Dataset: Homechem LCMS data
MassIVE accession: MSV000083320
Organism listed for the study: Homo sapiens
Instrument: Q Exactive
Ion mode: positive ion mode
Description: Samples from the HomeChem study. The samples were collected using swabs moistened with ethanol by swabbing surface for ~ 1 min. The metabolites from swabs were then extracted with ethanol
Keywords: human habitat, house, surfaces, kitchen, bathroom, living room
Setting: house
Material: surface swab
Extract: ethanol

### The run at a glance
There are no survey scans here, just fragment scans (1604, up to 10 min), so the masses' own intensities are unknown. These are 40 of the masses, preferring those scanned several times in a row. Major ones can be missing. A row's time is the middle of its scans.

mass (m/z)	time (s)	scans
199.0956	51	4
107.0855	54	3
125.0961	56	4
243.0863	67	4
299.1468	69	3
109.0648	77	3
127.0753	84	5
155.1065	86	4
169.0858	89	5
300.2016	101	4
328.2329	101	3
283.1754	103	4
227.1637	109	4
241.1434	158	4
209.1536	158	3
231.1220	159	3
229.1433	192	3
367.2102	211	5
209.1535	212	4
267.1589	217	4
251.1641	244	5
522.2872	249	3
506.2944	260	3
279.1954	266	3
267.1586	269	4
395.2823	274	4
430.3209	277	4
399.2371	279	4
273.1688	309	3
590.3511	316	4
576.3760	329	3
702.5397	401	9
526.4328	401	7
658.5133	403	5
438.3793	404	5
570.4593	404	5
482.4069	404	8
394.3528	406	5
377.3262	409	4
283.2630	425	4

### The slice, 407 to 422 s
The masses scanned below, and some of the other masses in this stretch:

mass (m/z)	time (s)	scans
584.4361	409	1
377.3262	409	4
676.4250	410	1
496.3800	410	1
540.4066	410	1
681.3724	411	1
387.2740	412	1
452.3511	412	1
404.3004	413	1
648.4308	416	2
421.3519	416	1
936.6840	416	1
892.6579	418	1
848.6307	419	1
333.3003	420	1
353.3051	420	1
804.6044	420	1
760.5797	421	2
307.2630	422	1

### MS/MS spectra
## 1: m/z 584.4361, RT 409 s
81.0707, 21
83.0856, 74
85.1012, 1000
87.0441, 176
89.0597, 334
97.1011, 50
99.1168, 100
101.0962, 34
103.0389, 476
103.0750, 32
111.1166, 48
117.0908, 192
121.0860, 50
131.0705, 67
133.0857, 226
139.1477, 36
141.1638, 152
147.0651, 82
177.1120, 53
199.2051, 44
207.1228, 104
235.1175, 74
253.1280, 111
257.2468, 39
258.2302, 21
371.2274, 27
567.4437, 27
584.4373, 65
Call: Ion C29H62NO10+, likely [M+NH4]+ of C29H58O10; structure open. (p = 0.90).
Peak assignments: m/z 83.0856 C6H11+; m/z 85.1012 C6H13+; m/z 87.0441 C4H7O2+; m/z 89.0597 C4H9O2+; m/z 97.1011 C7H13+; m/z 99.1168 C7H15+; m/z 103.0389 C4H7O3+; m/z 111.1166 C8H15+; m/z 117.0908 C6H13O2+; m/z 121.0860 C5H13O3+; m/z 131.0705 C6H11O3+; m/z 133.0857 C6H13O3+; m/z 141.1638 C10H21+; m/z 147.0651 C6H11O4+; m/z 177.1120 C8H17O4+; m/z 199.2051 C13H27O+; m/z 207.1228 C9H19O5+; m/z 235.1175 C10H19O6+; m/z 253.1280 C10H21O7+; m/z 584.4373 precursor
Possible structures for C29H58O10 [M+NH4]+ (probability): CCCCCCCCCCCCCOCCOCCOCCOCCOCCOCCOCCOCC(=O)O (41%); other (59%)

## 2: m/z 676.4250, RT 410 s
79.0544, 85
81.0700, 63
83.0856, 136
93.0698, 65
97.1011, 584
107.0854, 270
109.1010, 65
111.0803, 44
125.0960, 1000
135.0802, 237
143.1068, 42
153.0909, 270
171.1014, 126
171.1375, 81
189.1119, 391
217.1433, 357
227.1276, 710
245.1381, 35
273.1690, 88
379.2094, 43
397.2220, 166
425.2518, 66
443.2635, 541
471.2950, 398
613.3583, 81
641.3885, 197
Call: Ion C34H62NO12+, likely [M+NH4]+ of C34H58O12; structure open. (p = 0.77).
Peak assignments: m/z 79.0544 C6H7+; m/z 81.0700 C6H9+; m/z 83.0856 C6H11+; m/z 93.0698 C7H9+; m/z 97.1011 C7H13+; m/z 107.0854 C8H11+; m/z 109.1010 C8H13+; m/z 111.0803 C7H11O+; m/z 143.1068 C8H15O2+; m/z 153.0909 C9H13O2+; m/z 171.1014 C9H15O3+; m/z 171.1375 C10H19O2+; m/z 189.1119 C9H17O4+; m/z 217.1433 C11H21O4+; m/z 227.1276 C12H19O4+; m/z 273.1690 C14H25O5+; m/z 397.2220 C21H33O7+; m/z 425.2518 C23H37O7+; m/z 443.2635 C23H39O8+; m/z 471.2950 C25H43O8+; m/z 613.3583 C32H53O11+; m/z 641.3885 C34H57O11+

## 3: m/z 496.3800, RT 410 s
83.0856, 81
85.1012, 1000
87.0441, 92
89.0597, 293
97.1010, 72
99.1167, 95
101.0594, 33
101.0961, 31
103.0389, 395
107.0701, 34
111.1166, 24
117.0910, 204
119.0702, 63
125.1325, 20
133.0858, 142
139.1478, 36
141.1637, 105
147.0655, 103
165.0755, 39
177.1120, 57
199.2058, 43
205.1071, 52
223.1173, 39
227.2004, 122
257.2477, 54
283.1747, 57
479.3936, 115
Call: Small ions: 141.1637 C10H21+, 133.0858 C6H13O3+, 119.0702 C5H11O3+, 117.0910 C6H13O2+, 103.0389 C4H7O3+, 99.1167 C7H15+, 97.1010 C7H13+, 89.0597 C4H9O2+, 87.0441 C4H7O2+, 85.1012 C6H13+, 83.0856 C6H11+. Commonly read as 89.0597 (polyethylene glycol unit), though other structures fit.

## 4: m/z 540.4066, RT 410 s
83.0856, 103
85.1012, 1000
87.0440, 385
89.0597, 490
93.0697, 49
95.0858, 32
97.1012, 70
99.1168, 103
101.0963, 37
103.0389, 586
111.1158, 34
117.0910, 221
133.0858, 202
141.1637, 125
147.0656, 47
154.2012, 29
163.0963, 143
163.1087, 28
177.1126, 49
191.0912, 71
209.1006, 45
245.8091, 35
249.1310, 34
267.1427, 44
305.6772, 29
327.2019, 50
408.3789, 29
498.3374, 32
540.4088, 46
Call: Small ions: 141.1637 C10H21+, 133.0858 C6H13O3+, 117.0910 C6H13O2+, 103.0389 C4H7O3+, 99.1168 C7H15+, 97.1012 C7H13+, 89.0597 C4H9O2+, 87.0440 C4H7O2+, 85.1012 C6H13+, 83.0856 C6H11+. Commonly read as 133.0858 (polyethylene glycol unit), 89.0597 (polyethylene glycol unit), though other structures fit.

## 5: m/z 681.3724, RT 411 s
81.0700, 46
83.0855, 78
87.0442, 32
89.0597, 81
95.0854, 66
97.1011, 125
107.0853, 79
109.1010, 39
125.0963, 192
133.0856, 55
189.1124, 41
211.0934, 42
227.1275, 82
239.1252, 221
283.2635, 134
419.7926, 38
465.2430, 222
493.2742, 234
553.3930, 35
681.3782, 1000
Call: Small ions: 133.0856 C6H13O3+, 109.1010 C8H13+, 107.0853 C8H11+, 97.1011 C7H13+, 95.0854 C7H11+, 89.0597 C4H9O2+, 87.0442 C4H7O2+, 83.0855 C6H11+, 81.0700 C6H9+. Commonly read as 133.0856 (polyethylene glycol unit), 89.0597 (polyethylene glycol unit), though other structures fit.

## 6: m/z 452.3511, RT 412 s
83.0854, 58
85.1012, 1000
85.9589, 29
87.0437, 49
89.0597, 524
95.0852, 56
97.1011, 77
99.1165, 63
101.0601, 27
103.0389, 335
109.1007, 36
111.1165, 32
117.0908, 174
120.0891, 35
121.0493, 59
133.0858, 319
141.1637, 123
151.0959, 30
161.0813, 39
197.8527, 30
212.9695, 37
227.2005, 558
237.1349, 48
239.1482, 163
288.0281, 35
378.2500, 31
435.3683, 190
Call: Small ions: 141.1637 C10H21+, 133.0858 C6H13O3+, 117.0908 C6H13O2+, 103.0389 C4H7O3+, 99.1165 C7H15+, 97.1011 C7H13+, 95.0852 C7H11+, 89.0597 C4H9O2+, 85.1012 C6H13+, 83.0854 C6H11+. Commonly read as 133.0858 (polyethylene glycol unit), 89.0597 (polyethylene glycol unit), though other structures fit.

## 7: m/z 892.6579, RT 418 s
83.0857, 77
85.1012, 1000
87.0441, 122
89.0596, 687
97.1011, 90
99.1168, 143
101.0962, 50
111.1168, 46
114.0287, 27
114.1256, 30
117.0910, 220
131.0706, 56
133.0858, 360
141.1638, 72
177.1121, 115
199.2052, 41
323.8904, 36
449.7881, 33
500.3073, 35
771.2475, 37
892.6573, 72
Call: Tentatively CCCCCCCCCCCCCCOCCOCCOCCOCCOCCOCCOCCOCCOCCOCCOCCOCCOCCOCCOCCO or a related isomer (C44H90O16, [M+NH4]+). (p = 0.51).
Peak assignments: m/z 83.0857 C6H11+; m/z 85.1012 C6H13+; m/z 87.0441 C4H7O2+; m/z 89.0596 C4H9O2+; m/z 97.1011 C7H13+; m/z 99.1168 C7H15+; m/z 101.0962 C6H13O+; m/z 111.1168 C8H15+; m/z 117.0910 C6H13O2+; m/z 131.0706 C6H11O3+; m/z 133.0858 C6H13O3+; m/z 141.1638 C10H21+; m/z 177.1121 C8H17O4+; m/z 199.2052 C13H27O+; m/z 892.6573 precursor
Possible structures for C44H90O16 [M+NH4]+ (probability): CCCCCCCCCCCCCCOCCOCCOCCOCCOCCOCCOCCOCCOCCOCCOCCOCCOCCOCCOCCO (33%); other (67%)

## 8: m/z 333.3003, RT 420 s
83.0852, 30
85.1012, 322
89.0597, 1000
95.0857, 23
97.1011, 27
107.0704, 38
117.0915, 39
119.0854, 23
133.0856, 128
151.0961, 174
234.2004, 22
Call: Tentatively 2-[2-(2-tridecoxyethoxy)ethoxy]ethanol, CCCCCCCCCCCCCOCCOCCOCCO or a related isomer (C19H40O4, [M+H]+). (p = 0.61). Class: Organooxygen compounds.
Peak assignments: m/z 85.1012 C6H13+; m/z 151.0961 C6H15O4+

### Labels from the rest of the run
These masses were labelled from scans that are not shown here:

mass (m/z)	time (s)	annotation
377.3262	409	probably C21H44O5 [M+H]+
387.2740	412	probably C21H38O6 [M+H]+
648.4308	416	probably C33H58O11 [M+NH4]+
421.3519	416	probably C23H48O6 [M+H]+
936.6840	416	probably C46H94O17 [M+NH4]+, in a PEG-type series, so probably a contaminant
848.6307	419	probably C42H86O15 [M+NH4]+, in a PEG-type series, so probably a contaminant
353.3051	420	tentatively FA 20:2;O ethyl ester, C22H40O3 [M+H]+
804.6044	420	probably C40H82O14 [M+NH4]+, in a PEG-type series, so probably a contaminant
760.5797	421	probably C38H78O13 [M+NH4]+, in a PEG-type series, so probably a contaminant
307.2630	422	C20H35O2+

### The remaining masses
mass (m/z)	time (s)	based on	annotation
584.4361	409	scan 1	probably C29H58O10 [M+NH4]+
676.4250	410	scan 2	probably C34H58O12 [M+NH4]+
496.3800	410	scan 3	unlabelled
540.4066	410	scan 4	unlabelled
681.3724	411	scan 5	unlabelled
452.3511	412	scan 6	unlabelled
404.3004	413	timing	probably [M+NH4]+ of the molecule that gives 387.2740 (C21H38O6)
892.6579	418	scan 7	tentatively CCCCCCCCCCCCCCOCCOCCOCCOCCOCCOCCOCCOCCOCCOCCOCCOCCOCCOCCOCCO or an isomer, C44H90O16 [M+NH4]+, usually a lab contaminant
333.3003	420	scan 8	tentatively 2-[2-(2-tridecoxyethoxy)ethoxy]ethanol or an isomer, C19H40O4 [M+H]+, usually a lab contaminant

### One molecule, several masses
- At 412 s, 2 masses probably come from one molecule, C21H38O6: 387.2740 [M+H]+ and 404.3004 [M+NH4]+.